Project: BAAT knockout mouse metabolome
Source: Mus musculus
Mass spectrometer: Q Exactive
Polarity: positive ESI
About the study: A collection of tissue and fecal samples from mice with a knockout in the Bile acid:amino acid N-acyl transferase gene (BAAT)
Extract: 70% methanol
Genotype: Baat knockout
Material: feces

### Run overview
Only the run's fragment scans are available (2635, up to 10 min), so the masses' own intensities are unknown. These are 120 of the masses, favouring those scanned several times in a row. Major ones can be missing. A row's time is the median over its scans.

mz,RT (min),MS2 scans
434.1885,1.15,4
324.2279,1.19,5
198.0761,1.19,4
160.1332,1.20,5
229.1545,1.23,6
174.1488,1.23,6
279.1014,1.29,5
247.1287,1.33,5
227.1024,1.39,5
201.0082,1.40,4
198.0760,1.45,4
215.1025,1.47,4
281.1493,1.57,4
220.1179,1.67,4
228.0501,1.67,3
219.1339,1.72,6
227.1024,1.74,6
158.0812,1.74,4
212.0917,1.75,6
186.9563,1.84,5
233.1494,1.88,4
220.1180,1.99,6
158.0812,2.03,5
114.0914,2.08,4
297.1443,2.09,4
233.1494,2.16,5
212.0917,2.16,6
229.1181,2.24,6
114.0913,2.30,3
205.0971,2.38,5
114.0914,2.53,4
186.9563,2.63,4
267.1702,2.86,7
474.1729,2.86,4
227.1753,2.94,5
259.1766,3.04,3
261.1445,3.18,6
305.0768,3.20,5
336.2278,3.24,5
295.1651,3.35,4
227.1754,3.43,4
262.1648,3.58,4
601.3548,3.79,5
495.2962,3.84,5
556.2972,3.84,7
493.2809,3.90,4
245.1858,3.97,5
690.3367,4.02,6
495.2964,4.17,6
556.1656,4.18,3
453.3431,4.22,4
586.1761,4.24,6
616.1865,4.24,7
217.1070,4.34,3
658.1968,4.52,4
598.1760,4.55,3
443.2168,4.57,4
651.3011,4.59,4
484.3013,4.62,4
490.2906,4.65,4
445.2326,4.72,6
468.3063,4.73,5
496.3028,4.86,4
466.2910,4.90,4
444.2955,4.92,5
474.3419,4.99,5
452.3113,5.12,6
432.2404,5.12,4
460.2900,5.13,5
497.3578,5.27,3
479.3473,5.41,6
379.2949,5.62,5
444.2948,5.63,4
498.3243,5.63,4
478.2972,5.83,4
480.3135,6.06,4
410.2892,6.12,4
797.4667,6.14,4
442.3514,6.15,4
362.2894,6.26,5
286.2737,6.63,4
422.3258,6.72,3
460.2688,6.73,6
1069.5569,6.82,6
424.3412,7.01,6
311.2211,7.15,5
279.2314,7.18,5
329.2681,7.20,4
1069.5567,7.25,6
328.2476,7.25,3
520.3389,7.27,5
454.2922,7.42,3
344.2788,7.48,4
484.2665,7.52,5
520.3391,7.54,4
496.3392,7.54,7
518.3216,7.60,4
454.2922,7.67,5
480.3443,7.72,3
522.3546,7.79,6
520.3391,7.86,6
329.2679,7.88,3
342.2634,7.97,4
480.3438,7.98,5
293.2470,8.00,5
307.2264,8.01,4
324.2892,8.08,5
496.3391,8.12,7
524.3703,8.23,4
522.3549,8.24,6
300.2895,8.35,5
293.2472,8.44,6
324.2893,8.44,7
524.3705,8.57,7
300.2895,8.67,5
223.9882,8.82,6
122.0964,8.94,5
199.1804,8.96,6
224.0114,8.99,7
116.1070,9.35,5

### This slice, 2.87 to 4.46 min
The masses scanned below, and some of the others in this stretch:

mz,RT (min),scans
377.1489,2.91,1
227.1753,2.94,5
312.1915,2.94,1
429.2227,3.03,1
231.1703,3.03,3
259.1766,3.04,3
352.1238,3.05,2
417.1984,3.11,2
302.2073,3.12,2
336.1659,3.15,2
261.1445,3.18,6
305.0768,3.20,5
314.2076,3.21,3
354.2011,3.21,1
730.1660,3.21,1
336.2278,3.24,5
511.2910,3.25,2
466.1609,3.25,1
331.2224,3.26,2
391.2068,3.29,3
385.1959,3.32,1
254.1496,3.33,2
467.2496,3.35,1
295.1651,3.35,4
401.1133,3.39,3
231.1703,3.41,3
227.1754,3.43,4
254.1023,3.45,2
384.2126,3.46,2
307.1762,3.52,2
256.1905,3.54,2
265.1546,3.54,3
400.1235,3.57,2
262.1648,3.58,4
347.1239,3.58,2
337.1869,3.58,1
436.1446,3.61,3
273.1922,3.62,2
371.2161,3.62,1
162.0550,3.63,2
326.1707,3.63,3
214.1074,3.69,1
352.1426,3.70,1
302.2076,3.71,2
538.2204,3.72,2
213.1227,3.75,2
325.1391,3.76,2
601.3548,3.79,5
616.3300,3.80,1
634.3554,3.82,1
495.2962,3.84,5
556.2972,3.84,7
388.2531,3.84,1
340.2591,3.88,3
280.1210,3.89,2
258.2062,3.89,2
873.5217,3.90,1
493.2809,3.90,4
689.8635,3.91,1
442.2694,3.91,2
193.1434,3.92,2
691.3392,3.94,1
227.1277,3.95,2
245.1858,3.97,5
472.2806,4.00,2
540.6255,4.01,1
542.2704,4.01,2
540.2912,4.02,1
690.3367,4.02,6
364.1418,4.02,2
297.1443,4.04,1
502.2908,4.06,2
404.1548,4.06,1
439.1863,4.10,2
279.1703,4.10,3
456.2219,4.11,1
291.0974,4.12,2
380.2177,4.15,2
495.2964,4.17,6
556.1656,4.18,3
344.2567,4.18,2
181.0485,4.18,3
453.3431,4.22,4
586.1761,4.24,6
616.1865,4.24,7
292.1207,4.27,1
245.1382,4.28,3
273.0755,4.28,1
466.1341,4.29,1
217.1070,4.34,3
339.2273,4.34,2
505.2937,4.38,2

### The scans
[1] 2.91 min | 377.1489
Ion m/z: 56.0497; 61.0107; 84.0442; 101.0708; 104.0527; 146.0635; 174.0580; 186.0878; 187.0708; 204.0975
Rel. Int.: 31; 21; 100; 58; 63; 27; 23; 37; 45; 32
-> C14H25N4O6S+; most likely C14H24N4O6S as [M+H]+. No structure assigned. Confidence 0.79.
Annotated peaks: 204.0975 C7H14N3O4+; 187.0708 C7H11N2O4+; 186.0878 C7H12N3O3+; 174.0580 C7H12NO2S+; 146.0635 C6H12NOS+; 104.0527 C4H10NS+; 101.0708 C4H9N2O+; 84.0442 C4H6NO+; 61.0107 C2H5S+; 56.0497 C3H6N+
Ranked candidates for C14H24N4O6S [M+H]+: CSCCC(NC(C)=O)C(=O)NC(CCC(N)=O)C(=O)NCC(=O)O (in silico): 0.04; CSCCC(NC(C)=O)C(=O)NC(C)C(=O)NCC(=O)NCC(=O)O: 0.04; CSCCC(NC(C)=O)C(=O)NCC(=O)NC(CCC(N)=O)C(=O)O (in silico): 0.03; something else: 0.89

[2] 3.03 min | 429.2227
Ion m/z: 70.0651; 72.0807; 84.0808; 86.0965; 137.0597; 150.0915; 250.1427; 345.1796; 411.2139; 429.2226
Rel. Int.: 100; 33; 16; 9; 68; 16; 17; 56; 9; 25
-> C20H33N2O8+; most likely C20H32N2O8 as [M+H]+. No structure assigned. Confidence 0.90. Likely class: Phenols.
Annotated peaks: 429.2226 C20H33N2O8+ precursor; 345.1796 C19H25N2O4+; 250.1427 C14H20NO3+; 150.0915 C9H12NO+; 137.0597 C8H9O2+; 86.0965 C5H12N+; 84.0808 C5H10N+; 72.0807 C4H10N+; 70.0651 C4H8N+
Ranked candidates for C20H32N2O8 [M+H]+: COc1cc(CCC(=O)NCCCCNCC(=O)C(O)C(O)C(O)CO)ccc1O (in silico): 0.22; something else: 0.78

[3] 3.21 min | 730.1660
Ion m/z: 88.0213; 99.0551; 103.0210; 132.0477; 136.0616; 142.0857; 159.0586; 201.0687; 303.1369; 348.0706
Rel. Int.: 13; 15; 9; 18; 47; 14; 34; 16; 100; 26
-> Likely 3'-dephospho-acetyl-coenzyme A, CC(=O)SCCNC(=O)CCNC(=O)C(O)C(C)(C)COP(=O)(O)OP(=O)(O)OCC1OC(n2cnc3c(N)ncnc32)C(O)C1O (C23H37N7O14P2S, [M+H]+). Confidence 0.71.
Annotated peaks: 159.0586 C6H11N2OS+; 136.0616 C5H6N5+ protonated adenine; 132.0477 C5H10NOS+; 103.0210 C4H7OS+ (piece *CCSC(C)=O); 99.0551 C4H7N2O+; 88.0213 C3H6NS+
Ranked candidates for C23H37N7O14P2S [M+H]+: 3'-dephospho-acetyl-coenzyme A, CC(=O)SCCNC(=O)CCNC(=O)C(O)C(C)(C)COP(=O)(O)OP(=O)(O)OCC1OC(n2cnc3c(N)ncnc32)C(O)C1O: 0.71; something else: 0.29

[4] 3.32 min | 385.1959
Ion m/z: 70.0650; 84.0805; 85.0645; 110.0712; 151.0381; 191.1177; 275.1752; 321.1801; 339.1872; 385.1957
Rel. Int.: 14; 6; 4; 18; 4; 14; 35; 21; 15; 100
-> Best ion formula, uncertain: C18H29N2O7+. Confidence 0.53.
Annotated peaks: 385.1957 C18H29N2O7+ precursor; 321.1801 C17H25N2O4+; 275.1752 C16H23N2O2+; 191.1177 C11H15N2O+; 151.0381 C8H7O3+; 85.0645 C5H9O+; 84.0805 C5H10N+; 70.0650 C4H8N+

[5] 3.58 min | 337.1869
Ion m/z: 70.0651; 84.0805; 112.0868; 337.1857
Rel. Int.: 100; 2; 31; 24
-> Best ion formula, uncertain: C16H25N4O4+. Another ion of the same compound would help confirm this. Confidence 0.72.
Annotated peaks: 337.1857 C16H25N4O4+ precursor; 112.0868 C5H10N3+; 70.0651 C4H8N+

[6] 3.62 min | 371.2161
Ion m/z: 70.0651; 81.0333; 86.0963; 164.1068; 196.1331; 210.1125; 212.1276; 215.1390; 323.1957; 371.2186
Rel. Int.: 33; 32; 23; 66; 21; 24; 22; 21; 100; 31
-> Best ion formula, uncertain: C18H31N2O6+. Confidence 0.78.
Annotated peaks: 371.2186 C18H31N2O6+ precursor; 323.1957 C17H27N2O4+; 215.1390 C10H19N2O3+; 212.1276 C11H18NO3+; 210.1125 C11H16NO3+; 196.1331 C11H18NO2+; 164.1068 C10H14NO+; 86.0963 C5H12N+; 81.0333 C5H5O+; 70.0651 C4H8N+

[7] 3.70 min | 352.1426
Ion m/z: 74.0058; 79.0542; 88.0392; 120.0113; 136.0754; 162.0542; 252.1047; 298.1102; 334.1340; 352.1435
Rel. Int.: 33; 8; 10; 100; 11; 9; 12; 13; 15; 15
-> C14H26NO7S+; most likely C14H25NO7S as [M+H]+. No structure assigned. Confidence 0.88.
Annotated peaks: 352.1435 C14H26NO7S+ precursor; 298.1102 C14H20NO4S+; 252.1047 C13H18NO2S+; 162.0542 C9H8NO2+; 136.0754 C8H10NO+; 120.0113 C3H6NO2S+; 88.0392 C3H6NO2+; 79.0542 C6H7+; 74.0058 C2H4NS+
Ranked candidates for C14H25NO7S [M+H]+: NC(CSC(CCCCCCCC(=O)O)C(O)C(=O)O)C(=O)O (in silico): 0.08; NC(CSC(C(=O)O)C(O)CCCCCCCC(=O)O)C(=O)O (in silico): 0.03; something else: 0.89

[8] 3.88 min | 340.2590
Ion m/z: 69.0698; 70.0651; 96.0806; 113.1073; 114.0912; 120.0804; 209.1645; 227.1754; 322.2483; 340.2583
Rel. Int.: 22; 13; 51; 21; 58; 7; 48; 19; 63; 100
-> Likely O=C1CCCCCNC(=O)CCCCCNC(=O)CCCCCN1 (C18H33N3O3, [M+H]+). Confidence 0.74. Likely class: Lactams.
Annotated peaks: 340.2583 C18H34N3O3+ precursor; 322.2483 C18H32N3O2+; 227.1754 C12H23N2O2+; 209.1645 C12H21N2O+; 120.0804 C8H10N+; 114.0912 C6H12NO+; 113.1073 C6H13N2+; 96.0806 C6H10N+; 70.0651 C4H8N+; 69.0698 C5H9+
Ranked candidates for C18H33N3O3 [M+H]+: O=C1CCCCCNC(=O)CCCCCNC(=O)CCCCCN1: 0.74; something else: 0.26

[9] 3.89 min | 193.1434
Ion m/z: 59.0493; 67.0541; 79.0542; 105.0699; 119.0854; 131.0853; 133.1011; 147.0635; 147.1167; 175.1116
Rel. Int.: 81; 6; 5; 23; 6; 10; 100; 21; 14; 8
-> Best ion formula, uncertain: C9H21O4+. Much of the strong signal is not assigned to this ion.

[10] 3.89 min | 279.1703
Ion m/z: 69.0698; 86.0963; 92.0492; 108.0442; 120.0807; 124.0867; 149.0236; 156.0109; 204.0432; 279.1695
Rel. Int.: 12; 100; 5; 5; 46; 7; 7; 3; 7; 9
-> Tentatively H-Leu-Phe-OH, CC(C)CC(N)C(=O)NC(Cc1ccccc1)C(=O)O or a related isomer (C15H22N2O3, [M+H]+). Confidence 0.51. Likely class: Carboxylic acids and derivatives.
Annotated peaks: 279.1695 C15H23N2O3+ precursor; 149.0236 C8H5O3+; 120.0807 C8H10N+; 108.0442 C6H6NO+; 92.0492 C6H6N+; 86.0963 C5H12N+; 69.0698 C5H9+

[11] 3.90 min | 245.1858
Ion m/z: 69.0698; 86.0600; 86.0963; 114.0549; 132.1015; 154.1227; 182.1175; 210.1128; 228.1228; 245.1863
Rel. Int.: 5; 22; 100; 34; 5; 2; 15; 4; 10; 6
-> Likely Leucylleucine, CC(C)CC(N)C(=O)NC(CC(C)C)C(=O)O or a close isomer (C12H24N2O3, [M+H]+). Confidence 0.73.
Annotated peaks: 245.1863 C12H25N2O3+ precursor; 182.1175 C10H16NO2+; 132.1015 C6H14NO2+; 114.0549 C5H8NO2+; 86.0963 C5H12N+; 86.0600 C4H8NO+; 69.0698 C5H9+
Ranked candidates for C12H24N2O3 [M+H]+: Leucylleucine, CC(C)CC(N)C(=O)NC(CC(C)C)C(=O)O: 0.11; Isoleucylisoleucine, CCC(C)C(N)C(=O)NC(C(=O)O)C(C)CC: 0.05; H-Leu-Ile-OH, CCC(C)C(NC(=O)C(N)CC(C)C)C(=O)O: 0.04; something else: 0.80

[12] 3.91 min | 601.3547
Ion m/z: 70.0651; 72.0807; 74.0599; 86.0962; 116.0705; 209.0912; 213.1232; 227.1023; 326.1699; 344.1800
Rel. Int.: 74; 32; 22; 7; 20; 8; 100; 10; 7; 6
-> Best ion formula, uncertain: C27H49N6O9+. Confidence 0.88.
Annotated peaks: 326.1699 C15H24N3O5+; 227.1023 C10H15N2O4+; 213.1232 C10H17N2O3+; 209.0912 C10H13N2O3+; 116.0705 C5H10NO2+; 86.0962 C5H12N+; 74.0599 C3H8NO+; 72.0807 C4H10N+; 70.0651 C4H8N+

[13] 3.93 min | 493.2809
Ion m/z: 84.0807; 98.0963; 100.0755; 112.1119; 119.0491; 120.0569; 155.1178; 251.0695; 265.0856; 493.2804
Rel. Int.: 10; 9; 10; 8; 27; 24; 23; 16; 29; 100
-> C28H37N4O4+; most likely C28H36N4O4 as [M+H]+. No structure assigned. Confidence 0.77.
Annotated peaks: 493.2804 C28H37N4O4+ precursor; 265.0856 C17H13O3+; 251.0695 C16H11O3+; 155.1178 C8H15N2O+; 120.0569 C8H8O+•; 119.0491 C8H7O+; 112.1119 C7H14N+; 100.0755 C5H10NO+; 98.0963 C6H12N+; 84.0807 C5H10N+
Ranked candidates for C28H36N4O4 [M+H]+: O=C1C2c3cc(ccc3OC2c2ccc(O)cc2)C2CC(O)=NCCCN1CCCCNCCCN2: 0.24; O=C1CC2NCCCNCCCCN(CCCN1)C(=O)C=Cc1ccc(O)c(c1)Oc1ccc2cc1: 0.20; O=C1CC2NCCCNCCCCN(CCCN1)C(=O)C1c3c(cccc32)OC1c1ccc(O)cc1: 0.06; O=C1CC2NCCCCNCCCN(CCCN1)C(=O)C1c3cc2ccc3OC1c1ccc(O)cc1: 0.03; something else: 0.47

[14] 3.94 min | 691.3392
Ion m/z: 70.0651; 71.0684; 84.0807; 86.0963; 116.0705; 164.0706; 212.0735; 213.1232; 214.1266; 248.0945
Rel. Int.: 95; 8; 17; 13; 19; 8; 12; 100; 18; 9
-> C30H52N5O11S+; most likely C30H51N5O11S as [M+H]+. No structure assigned. What was isolated is the M+1 isotope of that ion. Confidence 0.73.

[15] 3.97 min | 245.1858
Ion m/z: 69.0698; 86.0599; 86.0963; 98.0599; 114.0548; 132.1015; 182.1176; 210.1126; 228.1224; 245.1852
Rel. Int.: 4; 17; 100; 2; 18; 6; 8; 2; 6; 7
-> Likely Leucylleucine, CC(C)CC(N)C(=O)NC(CC(C)C)C(=O)O or a close isomer (C12H24N2O3, [M+H]+). Confidence 0.73.
Annotated peaks: 245.1852 C12H25N2O3+ precursor; 182.1176 C10H16NO2+; 132.1015 C6H14NO2+; 114.0548 C5H8NO2+; 86.0963 C5H12N+; 86.0599 C4H8NO+; 69.0698 C5H9+
Ranked candidates for C12H24N2O3 [M+H]+: Leucylleucine, CC(C)CC(N)C(=O)NC(CC(C)C)C(=O)O: 0.11; Isoleucylisoleucine, CCC(C)C(N)C(=O)NC(C(=O)O)C(C)CC: 0.05; H-Leu-Ile-OH, CCC(C)C(NC(=O)C(N)CC(C)C)C(=O)O: 0.04; something else: 0.80

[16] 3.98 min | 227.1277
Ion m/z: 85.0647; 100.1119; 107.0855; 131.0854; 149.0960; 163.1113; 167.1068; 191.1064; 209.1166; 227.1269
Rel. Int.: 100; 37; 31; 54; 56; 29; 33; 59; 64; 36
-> Likely 12-hydroxyjasmonic acid, O=C(O)CC1CCC(=O)C1CC=CCCO (C12H18O4, [M+H]+). Confidence 0.88.
Annotated peaks: 227.1269 C12H19O4+ precursor; 209.1166 C12H17O3+; 191.1064 C12H15O2+; 167.1068 C10H15O2+ (piece *C1CCC(=O)C1CC=CCCO); 163.1113 C11H15O+; 149.0960 C10H13O+; 131.0854 C10H11+; 107.0855 C8H11+; 85.0647 C5H9O+ (piece *CC=CCCO)
Ranked candidates for C12H18O4 [M+H]+: 12-hydroxyjasmonic acid, O=C(O)CC1CCC(=O)C1CC=CCCO: 0.88; 5-[2-(5-acetyloxolan-2-yl)ethyl]oxolan-2-one, CC(=O)C1CCC(CCC2CCC(=O)O2)O1: 0.03; something else: 0.09

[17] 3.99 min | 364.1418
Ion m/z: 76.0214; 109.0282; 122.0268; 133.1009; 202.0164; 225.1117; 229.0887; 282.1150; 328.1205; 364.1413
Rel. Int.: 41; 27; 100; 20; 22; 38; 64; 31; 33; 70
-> C15H26NO7S+; most likely C15H25NO7S as [M+H]+. No structure assigned. Confidence 0.94.
Annotated peaks: 364.1413 C15H26NO7S+ precursor; 328.1205 C15H22NO5S+; 282.1150 C14H20NO3S+; 229.0887 C11H17O3S+; 225.1117 C12H17O4+; 202.0164 C7H8NO4S+; 133.1009 C10H13+; 122.0268 C3H8NO2S+; 109.0282 C6H5O2+; 76.0214 C2H6NS+

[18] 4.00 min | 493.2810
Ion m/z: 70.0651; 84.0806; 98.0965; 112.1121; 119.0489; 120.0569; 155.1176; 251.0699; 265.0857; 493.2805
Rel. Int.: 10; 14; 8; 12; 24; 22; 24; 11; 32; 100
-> C28H37N4O4+; most likely C28H36N4O4 as [M+H]+. No structure assigned. Confidence 0.75.
Annotated peaks: 493.2805 C28H37N4O4+ precursor; 265.0857 C17H13O3+; 251.0699 C16H11O3+; 155.1176 C8H15N2O+; 120.0569 C8H8O+•; 119.0489 C8H7O+; 112.1121 C7H14N+; 98.0965 C6H12N+; 84.0806 C5H10N+; 70.0651 C4H8N+
Ranked candidates for C28H36N4O4 [M+H]+: O=C1C2c3cc(ccc3OC2c2ccc(O)cc2)C2CC(O)=NCCCN1CCCCNCCCN2: 0.24; O=C1CC2NCCCNCCCCN(CCCN1)C(=O)C=Cc1ccc(O)c(c1)Oc1ccc2cc1: 0.20; O=C1CC2NCCCNCCCCN(CCCN1)C(=O)C1c3c(cccc32)OC1c1ccc(O)cc1: 0.06; O=C1CC2NCCCCNCCCN(CCCN1)C(=O)C1c3cc2ccc3OC1c1ccc(O)cc1: 0.03; something else: 0.47

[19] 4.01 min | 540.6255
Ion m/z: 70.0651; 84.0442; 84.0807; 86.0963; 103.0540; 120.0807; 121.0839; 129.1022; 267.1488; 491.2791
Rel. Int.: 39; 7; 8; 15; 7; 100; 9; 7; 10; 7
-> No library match. No confident formula. By mass alone: 129.1022 C6H13N2O+, 120.0807 C8H10N+, 103.0540 C8H7+, 86.0963 C5H12N+, 84.0807 C5H10N+, 84.0442 C4H6NO+, 70.0651 C4H8N+. Commonly read as 120.0807 (phenylalanine immonium), 86.0963 (leucine or isoleucine immonium), 70.0651 (proline immonium), though other structures fit.

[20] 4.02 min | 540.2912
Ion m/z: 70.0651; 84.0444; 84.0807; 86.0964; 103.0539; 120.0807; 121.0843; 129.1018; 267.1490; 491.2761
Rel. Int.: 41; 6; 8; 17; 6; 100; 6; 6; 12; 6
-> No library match. Formula candidates: C26H42N3O9+, score 0.62. The first would be C26H41N3O9 as [M+H]+. If C26H42N3O9+: fragments: 267.1490 C17H19N2O+, 129.1018 C6H13N2O+, 120.0807 C8H10N+, 103.0539 C8H7+, 86.0964 C5H12N+, 84.0807 C5H10N+, 84.0444 C4H6NO+, 70.0651 C4H8N+.

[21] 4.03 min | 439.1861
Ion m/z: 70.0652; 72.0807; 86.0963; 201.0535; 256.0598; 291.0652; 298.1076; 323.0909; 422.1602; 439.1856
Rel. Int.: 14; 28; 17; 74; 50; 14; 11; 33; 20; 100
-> C24H27N2O6+; most likely C24H26N2O6 as [M+H]+. No structure assigned. Confidence 0.83.
Annotated peaks: 439.1856 C24H27N2O6+ precursor; 422.1602 C24H24NO6+; 323.0909 C19H15O5+; 298.1076 C17H16NO4+; 291.0652 C18H11O4+; 256.0598 C14H10NO4+; 201.0535 C12H9O3+; 86.0963 C5H12N+; 72.0807 C4H10N+; 70.0652 C4H8N+

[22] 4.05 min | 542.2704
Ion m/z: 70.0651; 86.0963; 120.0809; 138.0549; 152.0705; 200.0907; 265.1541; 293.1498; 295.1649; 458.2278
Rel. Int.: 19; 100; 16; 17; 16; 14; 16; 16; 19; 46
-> C25H40N3O10+; most likely C25H39N3O10 as [M+H]+. No structure assigned. This scan alone may not settle the call. Confidence 0.85.
Annotated peaks: 458.2278 C24H32N3O6+; 295.1649 C15H23N2O4+; 293.1498 C15H21N2O4+; 265.1541 C14H21N2O3+; 200.0907 C9H14NO4+; 152.0705 C8H10NO2+; 138.0549 C7H8NO2+; 120.0809 C8H10N+; 86.0963 C5H12N+; 70.0651 C4H8N+
Ranked candidates for C25H39N3O10 [M+H]+: CCC(C)C(NC(=O)C(NCC(=O)C(O)C(O)C(O)CO)C(C)O)C(=O)NC(Cc1ccccc1)C(=O)O (in silico): 0.14; something else: 0.86

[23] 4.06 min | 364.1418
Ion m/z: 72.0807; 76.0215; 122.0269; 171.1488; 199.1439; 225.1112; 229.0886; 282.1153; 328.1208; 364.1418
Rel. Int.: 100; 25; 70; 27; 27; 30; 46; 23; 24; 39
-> Best ion formula, uncertain: C15H26NO7S+. Confidence 0.64.
Annotated peaks: 364.1418 C15H26NO7S+ precursor; 328.1208 C15H22NO5S+; 282.1153 C14H20NO3S+; 229.0886 C11H17O3S+; 225.1112 C12H17O4+; 122.0269 C3H8NO2S+; 76.0215 C2H6NS+; 72.0807 C4H10N+
Ranked candidates for C15H25NO7S [M+H]+: NC(CSC(CC(=O)CCCCCCCC(=O)O)C(=O)O)C(=O)O (in silico): 0.12; something else: 0.88

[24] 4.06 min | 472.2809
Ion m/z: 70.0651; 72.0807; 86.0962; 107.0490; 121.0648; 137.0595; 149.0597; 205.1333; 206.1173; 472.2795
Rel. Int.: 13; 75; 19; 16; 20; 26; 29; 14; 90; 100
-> C26H38N3O5+; most likely C26H37N3O5 as [M+H]+. No structure assigned. Confidence 0.90.
Annotated peaks: 472.2795 C26H38N3O5+ precursor; 206.1173 C12H16NO2+; 205.1333 C12H17N2O+; 149.0597 C9H9O2+; 137.0595 C8H9O2+; 121.0648 C8H9O+; 107.0490 C7H7O+; 86.0962 C5H12N+; 72.0807 C4H10N+; 70.0651 C4H8N+
Ranked candidates for C26H37N3O5 [M+H]+: COc1cc(CCC(=O)NCCCN(CCCCN)C(=O)CCc2ccc(O)cc2)ccc1O (in silico): 0.12; COc1cc(CCC(=O)N(CCCCN)CCCNC(=O)CCc2ccc(O)cc2)ccc1O (in silico): 0.05; something else: 0.83

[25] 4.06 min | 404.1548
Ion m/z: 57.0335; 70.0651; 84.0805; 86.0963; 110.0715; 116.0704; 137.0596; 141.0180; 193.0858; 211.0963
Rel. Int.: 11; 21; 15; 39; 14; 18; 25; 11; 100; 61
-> Best ion formula, uncertain: C17H26NO10+. Confidence 0.84.
Annotated peaks: 211.0963 C11H15O4+; 193.0858 C11H13O3+; 141.0180 C6H5O4+; 137.0596 C8H9O2+; 57.0335 C3H5O+

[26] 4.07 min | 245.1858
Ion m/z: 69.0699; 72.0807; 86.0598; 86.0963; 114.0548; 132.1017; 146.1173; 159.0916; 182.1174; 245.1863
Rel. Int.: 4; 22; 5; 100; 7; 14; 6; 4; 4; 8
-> Tentatively Leucylleucine, CC(C)CC(N)C(=O)NC(CC(C)C)C(=O)O or a related isomer (C12H24N2O3, [M+H]+). Confidence 0.70. Likely class: Carboxylic acids and derivatives.
Annotated peaks: 245.1863 C12H25N2O3+ precursor; 146.1173 C7H16NO2+; 132.1017 C6H14NO2+; 114.0548 C5H8NO2+; 86.0963 C5H12N+; 86.0598 C4H8NO+; 72.0807 C4H10N+; 69.0699 C5H9+
Ranked candidates for C12H24N2O3 [M+H]+: Leucylleucine, CC(C)CC(N)C(=O)NC(CC(C)C)C(=O)O: 0.10; Isoleucylisoleucine, CCC(C)C(N)C(=O)NC(C(=O)O)C(C)CC: 0.05; H-Leu-Ile-OH, CCC(C)C(NC(=O)C(N)CC(C)C)C(=O)O: 0.04; something else: 0.81

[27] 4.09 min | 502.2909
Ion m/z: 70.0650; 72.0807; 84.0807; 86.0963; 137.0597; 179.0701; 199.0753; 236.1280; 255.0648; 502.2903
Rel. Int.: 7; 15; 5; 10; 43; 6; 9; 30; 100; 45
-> C27H40N3O6+; most likely C27H39N3O6 as [M+H]+. No structure assigned. Confidence 0.89.
Annotated peaks: 502.2903 C27H40N3O6+ precursor; 255.0648 C15H11O4+; 236.1280 C13H18NO3+; 199.0753 C13H11O2+; 179.0701 C10H11O3+; 137.0597 C8H9O2+; 86.0963 C5H12N+; 84.0807 C5H10N+; 72.0807 C4H10N+; 70.0650 C4H8N+
Ranked candidates for C27H39N3O6 [M+H]+: COc1cc(CCC(=O)NCCCCNCCCNC(=O)CCc2ccc(O)c(OC)c2)ccc1O (in silico): 0.14; something else: 0.86

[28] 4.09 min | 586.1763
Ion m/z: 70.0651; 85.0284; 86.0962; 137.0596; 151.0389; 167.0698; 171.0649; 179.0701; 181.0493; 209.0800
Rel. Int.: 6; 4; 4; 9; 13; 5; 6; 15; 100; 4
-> Composition C25H32NO15+; not identified further. Confidence 0.94.
Annotated peaks: 209.0800 C11H13O4+; 181.0493 C9H9O4+; 179.0701 C10H11O3+; 171.0649 C8H11O4+; 167.0698 C9H11O3+; 151.0389 C8H7O3+; 137.0596 C8H9O2+; 85.0284 C4H5O2+

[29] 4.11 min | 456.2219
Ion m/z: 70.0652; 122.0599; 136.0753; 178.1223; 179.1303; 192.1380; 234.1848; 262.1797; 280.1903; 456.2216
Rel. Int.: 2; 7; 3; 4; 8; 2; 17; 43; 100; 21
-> Best ion formula, uncertain: C22H34NO9+. Another ion of the same compound would help confirm this. Confidence 0.64.
Annotated peaks: 456.2216 C22H34NO9+ precursor; 280.1903 C16H26NO3+; 262.1797 C16H24NO2+; 234.1848 C15H24NO+; 122.0599 C7H8NO+

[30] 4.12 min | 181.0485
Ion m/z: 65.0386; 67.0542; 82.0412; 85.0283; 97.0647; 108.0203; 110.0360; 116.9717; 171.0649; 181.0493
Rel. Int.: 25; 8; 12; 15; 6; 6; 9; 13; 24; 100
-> Likely Syringic acid, COc1cc(C(=O)O)cc(OC)c1O (C9H10O5, [M+H-H2O]+). Confidence 0.72. Likely class: Benzene and substituted derivatives.
Annotated peaks: 181.0493 C9H9O4+ precursor; 110.0360 C6H6O2+•; 108.0203 C6H4O2+•; 97.0647 C6H9O+; 85.0283 C4H5O2+; 67.0542 C5H7+; 65.0386 C5H5+
Ranked candidates for C9H10O5 [M+H-H2O]+: Syringic acid, COc1cc(C(=O)O)cc(OC)c1O: 0.72; 3-Hydroxy-4,5-dimethoxybenzoic acid, COc1cc(C(=O)O)cc(O)c1OC: 0.05; something else: 0.23

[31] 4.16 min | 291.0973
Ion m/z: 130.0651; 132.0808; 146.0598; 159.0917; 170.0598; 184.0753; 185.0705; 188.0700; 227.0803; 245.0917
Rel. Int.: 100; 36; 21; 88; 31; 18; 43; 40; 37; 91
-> [M+H]+ of C14H14N2O5; best candidate, uncertain: Malonyltryptophan, O=C(O)CC(=O)NC(Cc1c[nH]c2ccccc12)C(=O)O. Confidence 0.67.
Annotated peaks: 245.0917 C13H13N2O3+; 227.0803 C13H11N2O2+; 188.0700 C11H10NO2+; 185.0705 C11H9N2O+; 184.0753 C12H10NO+; 170.0598 C11H8NO+; 159.0917 C10H11N2+; 146.0598 C9H8NO+; 132.0808 C9H10N+; 130.0651 C9H8N+
Ranked candidates for C14H14N2O5 [M+H]+: Malonyltryptophan, O=C(O)CC(=O)NC(Cc1c[nH]c2ccccc12)C(=O)O: 0.67; something else: 0.33

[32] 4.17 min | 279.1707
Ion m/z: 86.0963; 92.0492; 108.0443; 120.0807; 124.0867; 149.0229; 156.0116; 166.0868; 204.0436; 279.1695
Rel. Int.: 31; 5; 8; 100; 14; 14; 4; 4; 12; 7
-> C15H23N2O3+; most likely C15H22N2O3 as [M+H]+. No structure assigned. Confidence 0.91. Likely class: Carboxylic acids and derivatives.
Annotated peaks: 279.1695 C15H23N2O3+ precursor; 149.0229 C8H5O3+; 120.0807 C8H10N+; 108.0443 C6H6NO+; 92.0492 C6H6N+; 86.0963 C5H12N+
Ranked candidates for C15H22N2O3 [M+H]+: H-Leu-Phe-OH, CC(C)CC(N)C(=O)NC(Cc1ccccc1)C(=O)O: 0.12; H-Phe-Leu-OH, CC(C)CC(NC(=O)C(N)Cc1ccccc1)C(=O)O: 0.06; H-Ile-Phe, CCC(C)C(N)C(=O)NC(Cc1ccccc1)C(=O)O: 0.05; Phenylalanylisoleucine, CCC(C)C(NC(=O)C(N)Cc1ccccc1)C(=O)O: 0.03; something else: 0.74

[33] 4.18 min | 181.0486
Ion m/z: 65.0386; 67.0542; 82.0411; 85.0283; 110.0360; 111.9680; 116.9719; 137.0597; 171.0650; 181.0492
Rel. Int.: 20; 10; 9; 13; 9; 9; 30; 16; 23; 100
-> [M+H-H2O]+ of C9H10O5; best candidate, uncertain: Syringic acid, COc1cc(C(=O)O)cc(OC)c1O. Confidence 0.70.
Annotated peaks: 181.0492 C9H9O4+ precursor; 137.0597 C8H9O2+; 110.0360 C6H6O2+•; 85.0283 C4H5O2+; 67.0542 C5H7+; 65.0386 C5H5+
Ranked candidates for C9H10O5 [M+H-H2O]+: Syringic acid, COc1cc(C(=O)O)cc(OC)c1O: 0.70; 3-Hydroxy-4,5-dimethoxybenzoic acid, COc1cc(C(=O)O)cc(O)c1OC: 0.05; something else: 0.25

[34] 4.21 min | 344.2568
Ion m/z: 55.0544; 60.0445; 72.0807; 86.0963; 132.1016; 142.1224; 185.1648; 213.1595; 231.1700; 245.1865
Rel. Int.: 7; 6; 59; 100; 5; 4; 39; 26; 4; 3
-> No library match. No confident formula. By mass alone: 86.0963 C5H12N+, 72.0807 C4H10N+, 60.0445 C2H6NO+, 55.0544 C4H7+. Commonly read as 86.0963 (leucine or isoleucine immonium), though other structures fit.

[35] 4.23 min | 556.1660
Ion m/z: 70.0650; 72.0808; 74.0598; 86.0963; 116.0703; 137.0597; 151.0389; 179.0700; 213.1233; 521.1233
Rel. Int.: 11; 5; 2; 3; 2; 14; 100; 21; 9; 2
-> Best ion formula, uncertain: C24H30NO14+. Confidence 0.67.
Annotated peaks: 179.0700 C10H11O3+; 151.0389 C8H7O3+; 137.0597 C8H9O2+
Ranked candidates for C24H26O14 [M+NH4]+: COc1cc(CCC(=O)OC(C(=O)O)C(O)C(O)C(OC(=O)c2ccc(O)c(OC)c2)C(=O)O)ccc1O (in silico): 0.10; something else: 0.90

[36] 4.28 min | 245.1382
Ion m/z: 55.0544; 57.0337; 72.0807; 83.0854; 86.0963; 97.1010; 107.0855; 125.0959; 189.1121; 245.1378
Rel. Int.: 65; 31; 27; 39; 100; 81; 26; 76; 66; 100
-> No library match. No confident formula. Neutral losses: C6H10O5 to 83.0854. By mass alone: 125.0959 C8H13O+, 107.0855 C8H11+, 97.1010 C7H13+, 86.0963 C5H12N+, 83.0854 C6H11+, 72.0807 C4H10N+, 57.0337 C3H5O+, 55.0544 C4H7+. Commonly read as 86.0963 (leucine or isoleucine immonium), though other structures fit.

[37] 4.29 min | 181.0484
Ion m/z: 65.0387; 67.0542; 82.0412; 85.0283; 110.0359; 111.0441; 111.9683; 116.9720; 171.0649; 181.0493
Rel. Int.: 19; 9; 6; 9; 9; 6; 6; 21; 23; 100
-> Likely Syringic acid, COc1cc(C(=O)O)cc(OC)c1O (C9H10O5, [M+H-H2O]+). Confidence 0.71.
Annotated peaks: 181.0493 C9H9O4+ precursor; 111.0441 C6H7O2+; 110.0359 C6H6O2+•; 85.0283 C4H5O2+; 67.0542 C5H7+; 65.0387 C5H5+
Ranked candidates for C9H10O5 [M+H-H2O]+: Syringic acid, COc1cc(C(=O)O)cc(OC)c1O: 0.71; 3-Hydroxy-4,5-dimethoxybenzoic acid, COc1cc(C(=O)O)cc(O)c1OC: 0.05; something else: 0.24

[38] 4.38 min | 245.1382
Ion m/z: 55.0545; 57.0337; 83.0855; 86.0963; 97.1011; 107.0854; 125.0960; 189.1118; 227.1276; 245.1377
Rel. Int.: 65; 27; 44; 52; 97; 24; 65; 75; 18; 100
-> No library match. No confident formula. Neutral losses: H2O to 227.1276, C6H10O5 to 83.0855. By mass alone: 125.0960 C8H13O+, 107.0854 C8H11+, 97.1011 C7H13+, 86.0963 C5H12N+, 83.0855 C6H11+, 57.0337 C3H5O+, 55.0545 C4H7+. Commonly read as 86.0963 (leucine or isoleucine immonium), though other structures fit.

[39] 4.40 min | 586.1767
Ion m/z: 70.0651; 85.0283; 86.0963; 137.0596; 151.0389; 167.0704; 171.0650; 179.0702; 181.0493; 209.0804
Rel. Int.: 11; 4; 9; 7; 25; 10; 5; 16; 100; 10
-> C25H32NO15+; most likely C25H28O15 as [M+NH4]+. No structure assigned. Confidence 0.92.
Annotated peaks: 209.0804 C11H13O4+; 181.0493 C9H9O4+; 179.0702 C10H11O3+; 171.0650 C8H11O4+; 167.0704 C9H11O3+; 151.0389 C8H7O3+; 137.0596 C8H9O2+; 85.0283 C4H5O2+

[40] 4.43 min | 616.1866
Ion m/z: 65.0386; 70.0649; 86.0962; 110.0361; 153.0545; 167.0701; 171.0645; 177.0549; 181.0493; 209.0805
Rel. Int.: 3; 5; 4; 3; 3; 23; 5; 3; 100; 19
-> C26H34NO16+; most likely C26H30O16 as [M+NH4]+. No structure assigned. Confidence 0.96.
Annotated peaks: 209.0805 C11H13O4+; 181.0493 C9H9O4+; 171.0645 C8H11O4+; 167.0701 C9H11O3+

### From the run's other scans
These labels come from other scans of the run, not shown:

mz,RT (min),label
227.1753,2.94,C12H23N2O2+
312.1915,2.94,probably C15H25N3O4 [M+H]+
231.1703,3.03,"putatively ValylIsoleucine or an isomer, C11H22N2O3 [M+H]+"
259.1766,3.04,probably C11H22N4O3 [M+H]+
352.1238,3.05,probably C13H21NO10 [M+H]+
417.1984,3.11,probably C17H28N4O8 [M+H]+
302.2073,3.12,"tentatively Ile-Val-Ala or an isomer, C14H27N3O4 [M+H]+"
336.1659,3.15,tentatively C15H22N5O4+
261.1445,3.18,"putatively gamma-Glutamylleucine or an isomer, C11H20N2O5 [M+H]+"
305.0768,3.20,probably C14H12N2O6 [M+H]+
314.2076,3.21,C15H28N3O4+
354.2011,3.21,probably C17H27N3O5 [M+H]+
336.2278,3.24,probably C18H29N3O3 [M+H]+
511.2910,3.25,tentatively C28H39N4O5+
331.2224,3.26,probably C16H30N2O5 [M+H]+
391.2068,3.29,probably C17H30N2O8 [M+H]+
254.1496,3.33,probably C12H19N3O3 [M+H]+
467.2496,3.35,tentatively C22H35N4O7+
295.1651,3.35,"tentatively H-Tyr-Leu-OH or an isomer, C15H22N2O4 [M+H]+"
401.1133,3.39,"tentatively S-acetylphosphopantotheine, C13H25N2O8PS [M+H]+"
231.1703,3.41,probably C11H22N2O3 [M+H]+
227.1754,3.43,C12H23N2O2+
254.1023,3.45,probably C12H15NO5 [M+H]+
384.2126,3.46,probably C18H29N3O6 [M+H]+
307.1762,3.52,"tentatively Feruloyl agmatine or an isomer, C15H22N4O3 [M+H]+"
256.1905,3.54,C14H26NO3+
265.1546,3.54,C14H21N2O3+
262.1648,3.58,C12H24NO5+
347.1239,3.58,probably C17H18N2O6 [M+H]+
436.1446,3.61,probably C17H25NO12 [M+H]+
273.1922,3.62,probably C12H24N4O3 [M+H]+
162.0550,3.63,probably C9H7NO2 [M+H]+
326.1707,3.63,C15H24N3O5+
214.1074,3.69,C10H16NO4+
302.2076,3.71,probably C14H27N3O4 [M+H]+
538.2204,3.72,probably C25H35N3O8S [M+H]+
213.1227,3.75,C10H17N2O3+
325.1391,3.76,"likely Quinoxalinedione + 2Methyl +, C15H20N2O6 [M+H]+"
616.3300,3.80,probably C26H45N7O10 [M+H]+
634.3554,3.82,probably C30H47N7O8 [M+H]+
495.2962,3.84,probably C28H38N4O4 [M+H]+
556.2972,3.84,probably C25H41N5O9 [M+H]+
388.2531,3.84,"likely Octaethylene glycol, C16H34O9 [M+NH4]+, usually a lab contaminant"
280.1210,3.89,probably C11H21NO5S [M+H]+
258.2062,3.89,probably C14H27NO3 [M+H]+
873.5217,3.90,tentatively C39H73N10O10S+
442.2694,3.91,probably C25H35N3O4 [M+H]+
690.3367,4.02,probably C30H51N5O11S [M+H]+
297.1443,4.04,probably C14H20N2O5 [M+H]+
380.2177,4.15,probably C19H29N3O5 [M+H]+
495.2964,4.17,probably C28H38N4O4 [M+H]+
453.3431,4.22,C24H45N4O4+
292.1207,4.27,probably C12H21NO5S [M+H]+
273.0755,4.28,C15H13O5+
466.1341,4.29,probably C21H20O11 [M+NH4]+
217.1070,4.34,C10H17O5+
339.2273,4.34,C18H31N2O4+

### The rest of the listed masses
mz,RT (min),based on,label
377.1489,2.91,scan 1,probably C14H24N4O6S [M+H]+
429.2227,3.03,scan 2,probably C20H32N2O8 [M+H]+
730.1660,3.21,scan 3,"likely 3'-dephospho-acetyl-coenzyme A, C23H37N7O14P2S [M+H]+"
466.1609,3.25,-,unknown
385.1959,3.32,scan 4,tentatively C18H29N2O7+
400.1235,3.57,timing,probably [M+H-2H2O]+ of the molecule that gives 436.1446 (C17H25NO12)
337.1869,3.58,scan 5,tentatively C16H25N4O4+
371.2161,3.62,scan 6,tentatively C18H31N2O6+
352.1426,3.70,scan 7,probably C14H25NO7S [M+H]+
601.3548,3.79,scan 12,tentatively C27H49N6O9+
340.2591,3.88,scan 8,"likely O=C1CCCCCNC(=O)CCCCCNC(=O)CCCCCN1, C18H33N3O3 [M+H]+, usually a lab contaminant"
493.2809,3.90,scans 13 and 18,probably C28H36N4O4 [M+H]+
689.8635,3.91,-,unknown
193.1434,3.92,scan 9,tentatively C9H21O4+ (the spectrum may be mixed)
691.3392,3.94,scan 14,perhaps an isotope peak of C30H52N5O11S+
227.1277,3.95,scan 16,"likely 12-hydroxyjasmonic acid, C12H18O4 [M+H]+"
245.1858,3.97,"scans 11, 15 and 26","likely Leucylleucine or an isomer, C12H24N2O3 [M+H]+"
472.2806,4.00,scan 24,probably C26H37N3O5 [M+H]+
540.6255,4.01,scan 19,unknown
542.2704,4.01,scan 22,probably C25H39N3O10 [M+H]+
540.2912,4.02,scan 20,unknown
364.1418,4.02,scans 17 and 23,probably C15H25NO7S [M+H]+
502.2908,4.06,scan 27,probably C27H39N3O6 [M+H]+
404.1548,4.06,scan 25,tentatively C17H26NO10+
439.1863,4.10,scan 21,probably C24H26N2O6 [M+H]+
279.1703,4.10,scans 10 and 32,"tentatively H-Leu-Phe-OH or an isomer, C15H22N2O3 [M+H]+"
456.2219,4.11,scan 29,tentatively C22H34NO9+
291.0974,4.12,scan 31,"tentatively Malonyltryptophan, C14H14N2O5 [M+H]+"
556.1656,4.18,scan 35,tentatively C24H30NO14+
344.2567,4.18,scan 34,unknown
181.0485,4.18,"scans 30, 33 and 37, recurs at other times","likely Syringic acid, C9H10O5 [M+H-H2O]+ (perhaps background, or a peak's tail)"
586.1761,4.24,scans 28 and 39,probably C25H28O15 [M+NH4]+
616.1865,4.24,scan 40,probably C26H30O16 [M+NH4]+
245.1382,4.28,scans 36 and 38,unknown
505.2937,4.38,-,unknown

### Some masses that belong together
- At 3.61 min, 2 masses probably come from one molecule, C17H25NO12: 436.1446 [M+H]+ and 400.1235 [M+H-2H2O]+.